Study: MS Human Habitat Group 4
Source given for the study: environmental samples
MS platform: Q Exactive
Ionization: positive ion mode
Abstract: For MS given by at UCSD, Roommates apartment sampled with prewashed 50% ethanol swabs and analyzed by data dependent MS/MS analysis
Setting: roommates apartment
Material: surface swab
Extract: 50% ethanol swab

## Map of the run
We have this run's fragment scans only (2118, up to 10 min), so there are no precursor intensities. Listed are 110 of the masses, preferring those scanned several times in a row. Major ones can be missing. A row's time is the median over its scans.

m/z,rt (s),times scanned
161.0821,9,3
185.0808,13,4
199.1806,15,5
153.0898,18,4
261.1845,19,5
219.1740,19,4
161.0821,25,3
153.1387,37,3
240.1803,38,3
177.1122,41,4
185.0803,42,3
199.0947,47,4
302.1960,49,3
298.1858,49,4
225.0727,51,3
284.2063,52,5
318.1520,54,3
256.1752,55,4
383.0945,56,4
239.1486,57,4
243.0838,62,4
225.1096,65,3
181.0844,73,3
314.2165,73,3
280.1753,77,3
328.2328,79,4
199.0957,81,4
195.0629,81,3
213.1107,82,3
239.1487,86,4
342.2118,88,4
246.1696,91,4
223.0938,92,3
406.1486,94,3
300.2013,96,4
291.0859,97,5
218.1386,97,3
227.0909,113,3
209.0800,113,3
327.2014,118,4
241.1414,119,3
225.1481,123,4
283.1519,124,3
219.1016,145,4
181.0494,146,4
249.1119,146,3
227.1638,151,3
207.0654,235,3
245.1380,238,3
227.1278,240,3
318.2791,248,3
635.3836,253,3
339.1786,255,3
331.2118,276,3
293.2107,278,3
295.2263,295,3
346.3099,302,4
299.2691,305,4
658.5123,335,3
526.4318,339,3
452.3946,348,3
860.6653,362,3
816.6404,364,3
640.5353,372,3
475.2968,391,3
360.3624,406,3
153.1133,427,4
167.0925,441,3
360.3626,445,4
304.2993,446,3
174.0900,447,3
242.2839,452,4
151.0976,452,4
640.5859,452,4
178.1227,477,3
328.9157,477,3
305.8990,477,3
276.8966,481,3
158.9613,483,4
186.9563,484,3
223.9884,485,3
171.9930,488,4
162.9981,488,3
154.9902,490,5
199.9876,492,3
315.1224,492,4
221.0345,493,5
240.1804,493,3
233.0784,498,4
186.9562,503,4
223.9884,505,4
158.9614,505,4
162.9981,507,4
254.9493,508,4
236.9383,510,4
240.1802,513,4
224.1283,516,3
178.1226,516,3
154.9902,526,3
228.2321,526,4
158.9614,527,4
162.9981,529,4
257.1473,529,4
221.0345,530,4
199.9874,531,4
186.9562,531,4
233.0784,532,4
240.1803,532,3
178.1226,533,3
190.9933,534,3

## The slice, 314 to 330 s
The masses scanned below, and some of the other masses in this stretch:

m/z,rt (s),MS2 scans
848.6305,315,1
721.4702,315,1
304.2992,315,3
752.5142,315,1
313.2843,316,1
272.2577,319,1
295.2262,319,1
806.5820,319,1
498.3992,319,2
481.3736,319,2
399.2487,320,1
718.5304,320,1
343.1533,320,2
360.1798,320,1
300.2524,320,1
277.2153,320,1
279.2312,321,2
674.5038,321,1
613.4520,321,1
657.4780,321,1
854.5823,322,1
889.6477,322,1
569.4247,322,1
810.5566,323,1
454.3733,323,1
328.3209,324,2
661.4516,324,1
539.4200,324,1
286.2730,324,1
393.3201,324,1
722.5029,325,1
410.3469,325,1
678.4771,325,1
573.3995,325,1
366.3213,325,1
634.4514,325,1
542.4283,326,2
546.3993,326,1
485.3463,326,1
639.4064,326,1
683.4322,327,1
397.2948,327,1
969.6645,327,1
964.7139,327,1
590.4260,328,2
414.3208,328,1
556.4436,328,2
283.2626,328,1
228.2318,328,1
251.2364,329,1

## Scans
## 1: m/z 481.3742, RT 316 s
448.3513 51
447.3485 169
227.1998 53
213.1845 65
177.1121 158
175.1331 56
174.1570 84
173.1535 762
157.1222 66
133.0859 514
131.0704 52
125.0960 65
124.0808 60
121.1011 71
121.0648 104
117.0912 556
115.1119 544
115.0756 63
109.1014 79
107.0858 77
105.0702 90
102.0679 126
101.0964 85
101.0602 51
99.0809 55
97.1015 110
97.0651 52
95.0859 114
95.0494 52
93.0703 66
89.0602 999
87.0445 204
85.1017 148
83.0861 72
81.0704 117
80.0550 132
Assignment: Likely formula C25H52O8 ([M+H]+, ion C25H53O8+). (p = 0.90).
Possible structures for C25H52O8 [M+H]+ (probability): CCCCOCC(C)OCC(C)OCC(C)OCC(C)OCC(C)OCC(C)OCC(C)O 0.13 | something else 0.87
Assigned peaks: 81.0704 C6H9+ | 83.0861 C6H11+ | 85.1017 C6H13+ | 87.0445 C4H7O2+ | 89.0602 C4H9O2+ | 93.0703 C7H9+ | 95.0494 C6H7O+ | 95.0859 C7H11+ | 97.0651 C6H9O+ | 97.1015 C7H13+ | 99.0809 C6H11O+ | 101.0602 C5H9O2+ | 101.0964 C6H13O+ | 105.0702 C8H9+ | 107.0858 C8H11+ | 109.1014 C8H13+ | 115.0756 C6H11O2+ | 115.1119 C7H15O+ | 117.0912 C6H13O2+ | 121.0648 C8H9O+ | 121.1011 C9H13+ | 125.0960 C8H13O+ | 131.0704 C6H11O3+ | 157.1222 C9H17O2+ | 173.1535 C10H21O2+ | 175.1331 C9H19O3+ | 177.1121 C8H17O4+ | 213.1845 C13H25O2+ | 227.1998 C14H27O2+

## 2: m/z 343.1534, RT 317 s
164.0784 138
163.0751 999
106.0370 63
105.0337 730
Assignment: Ion formula C20H23O5+; adduct and structure open. (p = 1.00). Likely class: Benzene and substituted derivatives.
Assigned peaks: 105.0337 C7H5O+ | 163.0751 C10H11O2+

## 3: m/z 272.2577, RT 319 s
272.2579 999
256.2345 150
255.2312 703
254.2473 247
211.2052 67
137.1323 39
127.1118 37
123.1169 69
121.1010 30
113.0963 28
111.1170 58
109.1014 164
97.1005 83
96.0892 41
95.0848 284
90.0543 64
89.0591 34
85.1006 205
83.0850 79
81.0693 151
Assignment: Ion formula C16H34NO2+; adduct and structure open. (p = 1.00).
Assigned peaks: 81.0693 C6H9+ | 83.0850 C6H11+ | 85.1006 C6H13+ | 90.0543 C3H8NO2+ | 95.0848 C7H11+ | 97.1005 C7H13+ | 109.1014 C8H13+ | 111.1170 C8H15+ | 113.0963 C7H13O+ | 121.1010 C9H13+ | 123.1169 C9H15+ | 127.1118 C8H15O+ | 137.1323 C10H17+ | 211.2052 C14H27O+ (loss of C2H7NO) | 254.2473 C16H32NO+ (loss of H2O) | 255.2312 C16H31O2+ (loss of NH3) | 272.2579 precursor

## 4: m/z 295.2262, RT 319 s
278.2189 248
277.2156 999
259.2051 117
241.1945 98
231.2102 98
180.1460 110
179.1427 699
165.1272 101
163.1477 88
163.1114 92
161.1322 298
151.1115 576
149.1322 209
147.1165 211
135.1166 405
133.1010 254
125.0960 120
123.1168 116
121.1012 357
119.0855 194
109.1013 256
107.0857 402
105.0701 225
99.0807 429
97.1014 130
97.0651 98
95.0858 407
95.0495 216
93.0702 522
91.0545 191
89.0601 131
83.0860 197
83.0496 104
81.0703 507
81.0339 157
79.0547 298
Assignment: Tentatively the lipid FA 18:3;O (C18H30O3, [M+H]+). (p = 0.55).
Assigned peaks: 79.0547 C6H7+ | 81.0339 C5H5O+ | 81.0703 C6H9+ | 83.0496 C5H7O+ | 83.0860 C6H11+ | 91.0545 C7H7+ | 93.0702 C7H9+ | 95.0495 C6H7O+ | 95.0858 C7H11+ | 97.0651 C6H9O+ | 97.1014 C7H13+ | 99.0807 C6H11O+ | 105.0701 C8H9+ | 107.0857 C8H11+ | 109.1013 C8H13+ | 119.0855 C9H11+ | 121.1012 C9H13+ | 123.1168 C9H15+ | 125.0960 C8H13O+ | 135.1166 C10H15+ | 147.1165 C11H15+ | 149.1322 C11H17+ | 151.1115 C10H15O+ | 161.1322 C12H17+ | 163.1114 C11H15O+ | 163.1477 C12H19+ | 165.1272 C11H17O+ | 179.1427 C12H19O+ | 231.2102 C17H27+ (loss of CH2O2 + H2O) | 241.1945 C18H25+ (loss of 3 H2O) | 259.2051 C18H27O+ (loss of 2 H2O) | 277.2156 C18H29O2+ (loss of H2O)

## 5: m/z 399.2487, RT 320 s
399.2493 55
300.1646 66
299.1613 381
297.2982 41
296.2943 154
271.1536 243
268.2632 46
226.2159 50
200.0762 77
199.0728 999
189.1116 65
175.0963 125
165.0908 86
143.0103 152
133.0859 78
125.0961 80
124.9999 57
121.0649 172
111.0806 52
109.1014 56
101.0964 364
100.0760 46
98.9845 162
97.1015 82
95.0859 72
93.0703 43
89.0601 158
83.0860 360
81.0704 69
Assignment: [M+H]+ of C18H39O7P, probably Tri(butoxyethyl)phosphate, CCCCOCCOP(=O)(OCCOCCCC)OCCOCCCC. (p = 0.76).
Possible structures for C18H39O7P [M+H]+ (probability): Tri(butoxyethyl)phosphate, CCCCOCCOP(=O)(OCCOCCCC)OCCOCCCC 0.76 | something else 0.24
Assigned peaks: 81.0704 C6H9+ | 83.0860 C6H11+ | 89.0601 C4H9O2+ | 93.0703 C7H9+ | 95.0859 C7H11+ | 97.1015 C7H13+ | 98.9845 H4O4P+ | 101.0964 C6H13O+ from *CCOCCCC | 109.1014 C8H13+ | 111.0806 C7H11O+ | 121.0649 C8H9O+ | 124.9999 C2H6O4P+ | 125.0961 C8H13O+ | 143.0103 C2H8O5P+ | 165.0908 C10H13O2+ | 175.0963 C8H15O4+ | 189.1116 C9H17O4+ | 199.0728 C6H16O5P+ | 299.1613 C12H28O6P+ from *OP(=O)(OCCOCCCC)OCCOCCCC | 399.2493 precursor

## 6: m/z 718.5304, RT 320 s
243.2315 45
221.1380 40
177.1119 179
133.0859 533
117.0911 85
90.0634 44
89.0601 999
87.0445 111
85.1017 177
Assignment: Likely formula C35H72O13 ([M+NH4]+, ion C35H76NO13+). (p = 0.97).
Possible structures for C35H72O13 [M+NH4]+ (probability): CCCCCCCCCCCOCCOCCOCCOCCOCCOCCOCCOCCOCCOCCOCCOCCO 0.48 | something else 0.52
Assigned peaks: 85.1017 C6H13+ | 87.0445 C4H7O2+ | 89.0601 C4H9O2+ | 117.0911 C6H13O2+ | 177.1119 C8H17O4+ | 221.1380 C10H21O5+ | 243.2315 C15H31O2+

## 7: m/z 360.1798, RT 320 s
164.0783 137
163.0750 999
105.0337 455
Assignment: [M+NH4]+ of C20H22O5; best candidate, uncertain: Di(propylene glycol) dibenzoate, CC(COCC(C)OC(=O)c1ccccc1)OC(=O)c1ccccc1. (p = 0.63).
Possible structures for C20H22O5 [M+NH4]+ (probability): Di(propylene glycol) dibenzoate, CC(COCC(C)OC(=O)c1ccccc1)OC(=O)c1ccccc1 0.63 | 2-(2-benzoyloxypropoxy)propyl benzoate, CC(COC(=O)c1ccccc1)OCC(C)OC(=O)c1ccccc1 0.14 | 2-(1-benzoyloxypropan-2-yloxy)propyl benzoate, CC(COC(=O)c1ccccc1)OC(C)COC(=O)c1ccccc1 0.06 | 3-(3-benzoyloxypropoxy)propyl benzoate, O=C(OCCCOCCCOC(=O)c1ccccc1)c1ccccc1 0.04 | something else 0.13
Assigned peaks: 105.0337 C7H5O+ | 163.0750 C10H11O2+

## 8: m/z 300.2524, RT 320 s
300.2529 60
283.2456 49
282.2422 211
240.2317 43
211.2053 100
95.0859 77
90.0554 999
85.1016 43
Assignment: Likely formula C17H33NO3 ([M+H]+, ion C17H34NO3+). (p = 0.99). Likely class: Carboxylic acids and derivatives.
Possible structures for C17H33NO3 [M+H]+ (probability): 3-(tetradecanoylamino)propanoic acid, CCCCCCCCCCCCCC(=O)NCCC(=O)O 0.38 | something else 0.62
Assigned peaks: 85.1016 C6H13+ | 90.0554 C3H8NO2+ | 95.0859 C7H11+ | 211.2053 C14H27O+ (loss of C3H7NO2) | 240.2317 C15H30NO+ (loss of C2H4O2) | 282.2422 C17H32NO2+ (loss of H2O) | 300.2529 precursor

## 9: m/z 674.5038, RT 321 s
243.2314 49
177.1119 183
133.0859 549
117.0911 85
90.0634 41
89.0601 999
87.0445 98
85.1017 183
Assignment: Likely formula C33H68O12 ([M+NH4]+, ion C33H72NO12+). (p = 0.99).
Possible structures for C33H68O12 [M+NH4]+ (probability): CCCCCCCCCCCOCCOCCOCCOCCOCCOCCOCCOCCOCCOCCOCCO 0.55 | something else 0.45
Assigned peaks: 85.1017 C6H13+ | 87.0445 C4H7O2+ | 89.0601 C4H9O2+ | 117.0911 C6H13O2+ | 177.1119 C8H17O4+ | 243.2314 C15H31O2+

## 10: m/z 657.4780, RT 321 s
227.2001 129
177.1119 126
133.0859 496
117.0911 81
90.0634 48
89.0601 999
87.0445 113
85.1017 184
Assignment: Appears at about the same time as scan 9, and together they fit one molecule, C33H68O12, as [M+NH4]+ there and [M+H]+ here. Tentatively CCCCCCCCCCCOCCOCCOCCOCCOCCOCCOCCOCCOCCOCCOCCO or a related isomer (C33H68O12, [M+H]+). (p = 0.52).
Assigned peaks: 85.1017 C6H13+ | 87.0445 C4H7O2+ | 89.0601 C4H9O2+ | 117.0911 C6H13O2+ | 177.1119 C8H17O4+ | 227.2001 C14H27O2+

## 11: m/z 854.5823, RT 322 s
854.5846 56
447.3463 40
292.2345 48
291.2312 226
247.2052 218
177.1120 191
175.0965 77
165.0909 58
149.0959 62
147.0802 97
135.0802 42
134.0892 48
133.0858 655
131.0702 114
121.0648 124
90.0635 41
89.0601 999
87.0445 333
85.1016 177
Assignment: Tentatively CCCCCCCCCc1ccc(OCCOCCOCCOCCOCCOCCOCCOCCOCCOCCOCCOCCOCCOCCO)cc1 or a related isomer (C43H80O15, [M+NH4]+). (p = 0.52).
Possible structures for C43H80O15 [M+NH4]+ (probability): CCCCCCCCCc1ccc(OCCOCCOCCOCCOCCOCCOCCOCCOCCOCCOCCOCCOCCOCCO)cc1 0.33 | CCC(C)CCC(CC)c1ccc(OCCOCCOCCOCCOCCOCCOCCOCCOCCOCCOCCOCCOCCOCCO)cc1 0.06 | CCCCCCC(C)(C)c1ccc(OCCOCCOCCOCCOCCOCCOCCOCCOCCOCCOCCOCCOCCOCCO)cc1 0.04 | something else 0.57
Assigned peaks: 85.1016 C6H13+ | 87.0445 C4H7O2+ | 89.0601 C4H9O2+ | 121.0648 C8H9O+ | 131.0702 C6H11O3+ | 135.0802 C9H11O+ | 147.0802 C10H11O+ | 149.0959 C10H13O+ | 165.0909 C10H13O2+ | 175.0965 C8H15O4+ | 177.1120 C8H17O4+ | 247.2052 C17H27O+ | 291.2312 C19H31O2+ | 447.3463 C28H47O4+ | 854.5846 precursor

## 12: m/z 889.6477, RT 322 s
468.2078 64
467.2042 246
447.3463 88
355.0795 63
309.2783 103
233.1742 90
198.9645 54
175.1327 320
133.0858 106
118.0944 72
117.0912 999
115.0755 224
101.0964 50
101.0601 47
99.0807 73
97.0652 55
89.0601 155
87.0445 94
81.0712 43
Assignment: Ion formula probably C45H93O16+. This ion alone may not settle the call. (p = 0.79).
Assigned peaks: 87.0445 C4H7O2+ | 89.0601 C4H9O2+ | 97.0652 C6H9O+ | 99.0807 C6H11O+ | 101.0601 C5H9O2+ | 101.0964 C6H13O+ | 115.0755 C6H11O2+ | 117.0912 C6H13O2+ | 175.1327 C9H19O3+ | 233.1742 C12H25O4+ | 309.2783 C20H37O2+ | 447.3463 C28H47O4+

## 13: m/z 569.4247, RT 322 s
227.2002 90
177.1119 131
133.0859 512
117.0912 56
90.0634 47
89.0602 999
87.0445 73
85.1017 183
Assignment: Tentatively CCCCCCCCCCCOCCOCCOCCOCCOCCOCCOCCOCCOCCO or a related isomer (C29H60O10, [M+H]+). (p = 0.51).
Assigned peaks: 85.1017 C6H13+ | 87.0445 C4H7O2+ | 89.0602 C4H9O2+ | 117.0912 C6H13O2+ | 177.1119 C8H17O4+ | 227.2002 C14H27O2+

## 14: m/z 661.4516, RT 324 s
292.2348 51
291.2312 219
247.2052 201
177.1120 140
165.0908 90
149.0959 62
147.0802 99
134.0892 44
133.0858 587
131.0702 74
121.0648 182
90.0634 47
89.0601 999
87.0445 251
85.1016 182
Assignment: Tentatively CCCCCCCCCc1ccc(OCCOCCOCCOCCOCCOCCOCCOCCOCCOCCO)cc1 or a related isomer (C35H64O11, [M+H]+). (p = 0.52).
Possible structures for C35H64O11 [M+H]+ (probability): CCCCCCCCCc1ccc(OCCOCCOCCOCCOCCOCCOCCOCCOCCOCCO)cc1 0.28 | CC(C)C(C)CC(C)(C)c1ccc(OCCOCCOCCOCCOCCOCCOCCOCCOCCOCCO)cc1 0.07 | CCCCCCC(C)(C)c1ccc(OCCOCCOCCOCCOCCOCCOCCOCCOCCOCCO)cc1 0.03 | CCC(C)CCC(CC)c1ccc(OCCOCCOCCOCCOCCOCCOCCOCCOCCOCCO)cc1 0.03 | CC(C)CCCCCCc1ccc(OCCOCCOCCOCCOCCOCCOCCOCCOCCOCCO)cc1 0.03 | something else 0.56
Assigned peaks: 85.1016 C6H13+ | 87.0445 C4H7O2+ | 89.0601 C4H9O2+ | 121.0648 C8H9O+ | 131.0702 C6H11O3+ | 147.0802 C10H11O+ | 149.0959 C10H13O+ | 165.0908 C10H13O2+ | 177.1120 C8H17O4+ | 247.2052 C17H27O+ | 291.2312 C19H31O2+

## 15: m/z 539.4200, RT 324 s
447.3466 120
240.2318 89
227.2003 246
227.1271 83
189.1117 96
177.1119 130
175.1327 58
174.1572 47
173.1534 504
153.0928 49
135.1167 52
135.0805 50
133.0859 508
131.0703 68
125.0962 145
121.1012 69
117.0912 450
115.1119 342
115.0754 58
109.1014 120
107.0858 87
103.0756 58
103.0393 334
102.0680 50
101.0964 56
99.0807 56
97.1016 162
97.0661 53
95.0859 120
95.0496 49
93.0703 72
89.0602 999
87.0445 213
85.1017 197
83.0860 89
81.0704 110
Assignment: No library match. Formula: undetermined. Fragments with one fitting formula: 135.1167 C10H15+, 125.0962 C8H13O+, 121.1012 C9H13+, 117.0912 C6H13O2+, 115.1119 C7H15O+, 115.0754 C6H11O2+, 109.1014 C8H13+, 107.0858 C8H11+, 103.0756 C5H11O2+, 103.0393 C4H7O3+, 101.0964 C6H13O+, 99.0807 C6H11O+, 97.1016 C7H13+, 95.0859 C7H11+, 93.0703 C7H9+, 89.0602 C4H9O2+, 87.0445 C4H7O2+, 85.1017 C6H13+, 83.0860 C6H11+, 81.0704 C6H9+.

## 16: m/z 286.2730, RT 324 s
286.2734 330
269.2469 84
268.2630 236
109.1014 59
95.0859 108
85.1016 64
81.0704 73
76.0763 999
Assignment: Tentatively N-(2-hydroxypropyl)tetradecanamide, CCCCCCCCCCCCCC(=O)NCC(C)O or a related isomer (C17H35NO2, [M+H]+). (p = 0.63).
Assigned peaks: 76.0763 C3H10NO+ | 81.0704 C6H9+ | 85.1016 C6H13+ | 95.0859 C7H11+ | 109.1014 C8H13+ | 268.2630 C17H34NO+ (loss of H2O) | 269.2469 C17H33O2+ (loss of NH3) | 286.2734 precursor

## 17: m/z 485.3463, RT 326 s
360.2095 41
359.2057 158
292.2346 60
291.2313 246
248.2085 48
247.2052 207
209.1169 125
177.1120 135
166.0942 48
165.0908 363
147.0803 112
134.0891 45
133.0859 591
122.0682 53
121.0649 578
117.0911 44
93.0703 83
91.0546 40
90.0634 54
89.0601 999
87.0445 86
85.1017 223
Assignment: Tentatively CCCCCCCCCc1ccc(OCCOCCOCCOCCOCCOCCO)cc1 or a related isomer (C27H48O7, [M+H]+). (p = 0.51). Likely class: Benzene and substituted derivatives.
Possible structures for C27H48O7 [M+H]+ (probability): CCCCCCCCCc1ccc(OCCOCCOCCOCCOCCOCCO)cc1 0.12 | CCCCCCC(C)(C)c1ccc(OCCOCCOCCOCCOCCOCCO)cc1 0.12 | something else 0.76
Assigned peaks: 85.1017 C6H13+ | 87.0445 C4H7O2+ | 91.0546 C7H7+ | 93.0703 C7H9+ | 117.0911 C6H13O2+ | 121.0649 C8H9O+ | 147.0803 C10H11O+ | 165.0908 C10H13O2+ | 209.1169 C12H17O3+ | 247.2052 C17H27O+ | 291.2313 C19H31O2+ | 359.2057 C18H31O7+

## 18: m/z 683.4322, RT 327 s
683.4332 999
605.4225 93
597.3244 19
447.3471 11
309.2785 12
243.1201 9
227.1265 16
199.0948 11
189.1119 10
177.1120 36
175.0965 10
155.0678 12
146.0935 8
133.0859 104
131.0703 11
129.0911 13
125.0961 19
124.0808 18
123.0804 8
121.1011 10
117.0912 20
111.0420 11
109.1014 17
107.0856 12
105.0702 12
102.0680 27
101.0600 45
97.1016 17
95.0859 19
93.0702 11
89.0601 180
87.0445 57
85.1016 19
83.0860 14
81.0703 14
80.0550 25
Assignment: Elutes with scan 14, and the two masses fit one molecule, C35H64O11, as [M+H]+ there and [M+Na]+ here. Tentatively CCCCCCCCCc1ccc(OCCOCCOCCOCCOCCOCCOCCOCCOCCOCCO)cc1 or a related isomer (C35H64O11, [M+Na]+). This ion alone may not settle the call. (p = 0.50).
Assigned peaks: 81.0703 C6H9+ | 83.0860 C6H11+ | 85.1016 C6H13+ | 87.0445 C4H7O2+ | 89.0601 C4H9O2+ | 93.0702 C7H9+ | 95.0859 C7H11+ | 97.1016 C7H13+ | 101.0600 C5H9O2+ | 105.0702 C8H9+ | 107.0856 C8H11+ | 109.1014 C8H13+ | 111.0420 C4H8NaO2+ | 117.0912 C6H13O2+ | 121.1011 C9H13+ | 123.0804 C8H11O+ | 125.0961 C8H13O+ | 129.0911 C7H13O2+ | 131.0703 C6H11O3+ | 155.0678 C6H12NaO3+ | 175.0965 C8H15O4+ | 177.1120 C8H17O4+ | 189.1119 C9H17O4+ | 199.0948 C8H16NaO4+ | 227.1265 C10H20NaO4+ | 243.1201 C10H20NaO5+ | 309.2785 C20H37O2+ | 597.3244 C29H50NaO11+ (loss of C6H14) | 683.4332 precursor

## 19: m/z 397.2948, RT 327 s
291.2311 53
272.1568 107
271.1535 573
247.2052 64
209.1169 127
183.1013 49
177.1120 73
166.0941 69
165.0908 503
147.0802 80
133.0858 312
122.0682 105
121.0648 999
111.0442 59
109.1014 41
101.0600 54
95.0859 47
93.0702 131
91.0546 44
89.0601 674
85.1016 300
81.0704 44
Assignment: Likely formula C23H40O5 ([M+H]+, ion C23H41O5+). (p = 0.99).
Possible structures for C23H40O5 [M+H]+ (probability): CCCCCCC(C)(C)c1ccc(OCCOCCOCCOCCO)cc1 0.25 | nonoxynol 4, CCCCCCCCCc1ccc(OCCOCCOCCOCCO)cc1 0.19 | something else 0.56
Assigned peaks: 81.0704 C6H9+ | 85.1016 C6H13+ | 91.0546 C7H7+ | 93.0702 C7H9+ | 95.0859 C7H11+ | 101.0600 C5H9O2+ | 109.1014 C8H13+ | 111.0442 C6H7O2+ | 121.0648 C8H9O+ | 147.0802 C10H11O+ | 165.0908 C10H13O2+ | 183.1013 C10H15O3+ | 209.1169 C12H17O3+ | 247.2052 C17H27O+ | 271.1535 C14H23O5+ | 291.2311 C19H31O2+

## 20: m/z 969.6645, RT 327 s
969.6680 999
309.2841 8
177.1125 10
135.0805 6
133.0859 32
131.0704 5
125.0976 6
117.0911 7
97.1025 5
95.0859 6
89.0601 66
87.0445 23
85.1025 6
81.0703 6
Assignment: Likely formula C48H98O17 ([M+Na]+, ion C48H98NaO17+). (p = 0.78).
Possible structures for C48H98O17 [M+Na]+ (probability): CCCCCCCCCCCCCCCCOCCOCCOCCOCCOCCOCCOCCOCCOCCOCCOCCOCCOCCOCCOCCOCCO 0.47 | something else 0.53
Assigned peaks: 81.0703 C6H9+ | 87.0445 C4H7O2+ | 89.0601 C4H9O2+ | 95.0859 C7H11+ | 117.0911 C6H13O2+ | 131.0704 C6H11O3+ | 135.0805 C9H11O+ | 177.1125 C8H17O4+ | 969.6680 precursor

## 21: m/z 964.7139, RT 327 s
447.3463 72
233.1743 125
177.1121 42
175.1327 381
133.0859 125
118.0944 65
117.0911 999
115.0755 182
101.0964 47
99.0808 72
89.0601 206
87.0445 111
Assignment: [M+NH4]+ of C48H98O17, probably CC(O)COC(C)COC(C)COC(C)COC(C)COC(C)COC(C)COC(C)COC(C)COC(C)COC(C)COC(C)COC(C)COC(C)COC(C)COC(C)CO. (p = 0.73).
Possible structures for C48H98O17 [M+NH4]+ (probability): CC(O)COC(C)COC(C)COC(C)COC(C)COC(C)COC(C)COC(C)COC(C)COC(C)COC(C)COC(C)COC(C)COC(C)COC(C)COC(C)CO 0.73 | something else 0.27
Assigned peaks: 87.0445 C4H7O2+ | 89.0601 C4H9O2+ from *COC(C)CO | 99.0808 C6H11O+ | 101.0964 C6H13O+ | 115.0755 C6H11O2+ | 117.0911 C6H13O2+ | 175.1327 C9H19O3+ | 177.1121 C8H17O4+ | 233.1743 C12H25O4+ | 447.3463 C28H47O4+

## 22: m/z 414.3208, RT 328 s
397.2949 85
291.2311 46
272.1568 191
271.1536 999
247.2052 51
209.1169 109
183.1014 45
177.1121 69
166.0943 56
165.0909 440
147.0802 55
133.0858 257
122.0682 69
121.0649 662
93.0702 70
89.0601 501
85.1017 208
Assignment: Appears at about the same time as scan 19, and the two masses fit one molecule, C23H40O5, as [M+H]+ there and [M+NH4]+ here. So this ion is probably C23H44NO5+.
Assigned peaks: 85.1017 C6H13+ | 93.0702 C7H9+ | 121.0649 C8H9O+ | 147.0802 C10H11O+ | 165.0909 C10H13O2+ | 183.1014 C10H15O3+ | 209.1169 C12H17O3+ | 271.1536 C14H23O5+ | 397.2949 C23H41O5+ (loss of NH3)

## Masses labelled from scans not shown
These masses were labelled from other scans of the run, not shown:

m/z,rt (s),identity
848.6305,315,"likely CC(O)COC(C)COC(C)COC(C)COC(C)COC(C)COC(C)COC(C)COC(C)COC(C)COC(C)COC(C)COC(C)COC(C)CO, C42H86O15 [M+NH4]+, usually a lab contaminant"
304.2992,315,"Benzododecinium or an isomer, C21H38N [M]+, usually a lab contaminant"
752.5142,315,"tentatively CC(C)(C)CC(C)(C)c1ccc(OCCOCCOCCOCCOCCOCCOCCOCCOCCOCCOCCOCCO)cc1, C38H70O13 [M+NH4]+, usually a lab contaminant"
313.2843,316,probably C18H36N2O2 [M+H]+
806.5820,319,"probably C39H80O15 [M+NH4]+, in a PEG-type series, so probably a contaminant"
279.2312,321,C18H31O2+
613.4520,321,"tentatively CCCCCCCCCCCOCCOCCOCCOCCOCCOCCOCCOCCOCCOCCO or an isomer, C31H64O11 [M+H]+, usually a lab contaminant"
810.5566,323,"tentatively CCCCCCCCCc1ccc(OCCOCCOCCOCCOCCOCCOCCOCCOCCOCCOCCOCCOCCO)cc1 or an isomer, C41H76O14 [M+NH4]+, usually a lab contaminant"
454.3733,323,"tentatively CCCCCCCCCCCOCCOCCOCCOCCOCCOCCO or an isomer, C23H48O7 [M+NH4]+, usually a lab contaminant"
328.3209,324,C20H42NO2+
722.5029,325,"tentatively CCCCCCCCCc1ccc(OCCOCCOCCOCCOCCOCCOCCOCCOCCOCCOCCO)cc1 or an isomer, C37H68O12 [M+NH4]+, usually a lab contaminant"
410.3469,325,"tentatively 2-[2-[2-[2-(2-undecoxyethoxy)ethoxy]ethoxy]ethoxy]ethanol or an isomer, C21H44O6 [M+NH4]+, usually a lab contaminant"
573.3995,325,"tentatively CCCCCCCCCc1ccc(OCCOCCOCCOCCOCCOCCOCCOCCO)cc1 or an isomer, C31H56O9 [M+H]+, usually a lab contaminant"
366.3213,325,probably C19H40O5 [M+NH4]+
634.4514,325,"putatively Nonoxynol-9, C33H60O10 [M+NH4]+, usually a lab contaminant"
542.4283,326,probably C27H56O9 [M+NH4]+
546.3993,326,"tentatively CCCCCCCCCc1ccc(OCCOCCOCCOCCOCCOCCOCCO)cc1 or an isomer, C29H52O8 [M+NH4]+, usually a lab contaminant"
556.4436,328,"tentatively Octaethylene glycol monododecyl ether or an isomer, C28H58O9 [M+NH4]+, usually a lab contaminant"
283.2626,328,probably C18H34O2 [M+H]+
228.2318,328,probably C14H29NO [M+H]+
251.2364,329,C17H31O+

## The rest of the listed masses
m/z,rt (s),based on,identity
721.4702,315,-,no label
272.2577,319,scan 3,C16H34NO2+
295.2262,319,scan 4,"tentatively FA 18:3;O, C18H30O3 [M+H]+"
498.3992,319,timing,"probably [M+NH4]+ of the molecule that gives 481.3736 (C25H52O8), in a PEG-type series, so probably a contaminant"
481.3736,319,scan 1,"probably C25H52O8 [M+H]+, in a PEG-type series, so probably a contaminant"
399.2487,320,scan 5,"likely Tri(butoxyethyl)phosphate, C18H39O7P [M+H]+, usually a lab contaminant"
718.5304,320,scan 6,"probably C35H72O13 [M+NH4]+, in a PEG-type series, so probably a contaminant"
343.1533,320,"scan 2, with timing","probably [M+H]+ of the molecule that gives 360.1798 (tentatively Di(propylene glycol) dibenzoate), usually a lab contaminant"
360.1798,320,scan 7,"tentatively Di(propylene glycol) dibenzoate, C20H22O5 [M+NH4]+, usually a lab contaminant"
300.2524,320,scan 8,probably C17H33NO3 [M+H]+
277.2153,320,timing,probably [M+H-H2O]+ of the molecule that gives 295.2262 (tentatively FA 18:3;O)
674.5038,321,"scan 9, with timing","probably [M+NH4]+ of the molecule that gives 657.4780 (C33H68O12), usually a lab contaminant"
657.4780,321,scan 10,"tentatively CCCCCCCCCCCOCCOCCOCCOCCOCCOCCOCCOCCOCCOCCOCCO or an isomer, C33H68O12 [M+H]+, usually a lab contaminant"
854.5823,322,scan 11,"tentatively CCCCCCCCCc1ccc(OCCOCCOCCOCCOCCOCCOCCOCCOCCOCCOCCOCCOCCOCCO)cc1 or an isomer, C43H80O15 [M+NH4]+, usually a lab contaminant"
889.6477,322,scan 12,tentatively C45H93O16+
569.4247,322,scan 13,"tentatively CCCCCCCCCCCOCCOCCOCCOCCOCCOCCOCCOCCOCCO or an isomer, C29H60O10 [M+H]+, usually a lab contaminant"
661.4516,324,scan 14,"tentatively CCCCCCCCCc1ccc(OCCOCCOCCOCCOCCOCCOCCOCCOCCOCCO)cc1 or an isomer, C35H64O11 [M+H]+, usually a lab contaminant"
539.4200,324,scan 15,no label
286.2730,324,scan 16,"tentatively N-(2-hydroxypropyl)tetradecanamide or an isomer, C17H35NO2 [M+H]+, usually a lab contaminant"
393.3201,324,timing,"probably [M+H]+ of the molecule that gives 410.3469 (C21H44O6), usually a lab contaminant"
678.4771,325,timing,"probably [M+NH4]+ of the molecule that gives 661.4516 (C35H64O11), usually a lab contaminant"
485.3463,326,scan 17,"tentatively CCCCCCCCCc1ccc(OCCOCCOCCOCCOCCOCCO)cc1 or an isomer, C27H48O7 [M+H]+, usually a lab contaminant"
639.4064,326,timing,"probably [M+Na]+ of the molecule that gives 634.4514 (putatively Nonoxynol-9), usually a lab contaminant"
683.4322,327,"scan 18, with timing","probably [M+Na]+ of the molecule that gives 661.4516 (C35H64O11), usually a lab contaminant"
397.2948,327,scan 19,"probably C23H40O5 [M+H]+, in a PEG-type series, so probably a contaminant"
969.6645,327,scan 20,probably C48H98O17 [M+Na]+
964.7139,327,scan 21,"likely CC(O)COC(C)COC(C)COC(C)COC(C)COC(C)COC(C)COC(C)COC(C)COC(C)COC(C)COC(C)COC(C)COC(C)COC(C)COC(C)CO, C48H98O17 [M+NH4]+, usually a lab contaminant"
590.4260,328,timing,"probably [M+NH4]+ of the molecule that gives 573.3995 (tentatively CCCCCCCCCc1ccc(OCCOCCOCCOCCOCCOCCOCCOCCO)cc1 or an isomer), usually a lab contaminant"
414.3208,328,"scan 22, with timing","probably [M+NH4]+ of the molecule that gives 397.2948 (C23H40O5), in a PEG-type series, so probably a contaminant"

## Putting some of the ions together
- At 319 s, 2 masses probably come from one molecule, tentatively FA 18:3;O (C18H30O3): 295.2262 [M+H]+ and 277.2153 [M+H-H2O]+.
- At 319 s, 2 masses probably come from one molecule, C25H52O8, in a PEG-type series, so probably a contaminant: 481.3736 [M+H]+ and 498.3992 [M+NH4]+.
- At 320 s, 2 masses probably come from one molecule, tentatively Di(propylene glycol) dibenzoate (C20H22O5), usually a lab contaminant: 360.1798 [M+NH4]+ and 343.1533 [M+H]+.
- At 321 s, 2 masses probably come from one molecule, tentatively CCCCCCCCCCCOCCOCCOCCOCCOCCOCCOCCOCCOCCOCCOCCO or an isomer (C33H68O12), usually a lab contaminant: 657.4780 [M+H]+ and 674.5038 [M+NH4]+.
- At 324 s, 3 masses probably come from one molecule, tentatively CCCCCCCCCc1ccc(OCCOCCOCCOCCOCCOCCOCCOCCOCCOCCO)cc1 or an isomer (C35H64O11), usually a lab contaminant: 661.4516 [M+H]+, 683.4322 [M+Na]+ and 678.4771 [M+NH4]+.
- At 325 s, 2 masses probably come from one molecule, tentatively 2-[2-[2-[2-(2-undecoxyethoxy)ethoxy]ethoxy]ethoxy]ethanol or an isomer (C21H44O6), usually a lab contaminant: 410.3469 [M+NH4]+ and 393.3201 [M+H]+.
- At 325 s, 2 masses probably come from one molecule, tentatively CCCCCCCCCc1ccc(OCCOCCOCCOCCOCCOCCOCCOCCO)cc1 or an isomer (C31H56O9), usually a lab contaminant: 573.3995 [M+H]+ and 590.4260 [M+NH4]+.
- At 325 s, 2 masses probably come from one molecule, putatively Nonoxynol-9 (C33H60O10), usually a lab contaminant: 634.4514 [M+NH4]+ and 639.4064 [M+Na]+.
- At 327 s, 2 masses probably come from one molecule, C23H40O5, in a PEG-type series, so probably a contaminant: 397.2948 [M+H]+ and 414.3208 [M+NH4]+.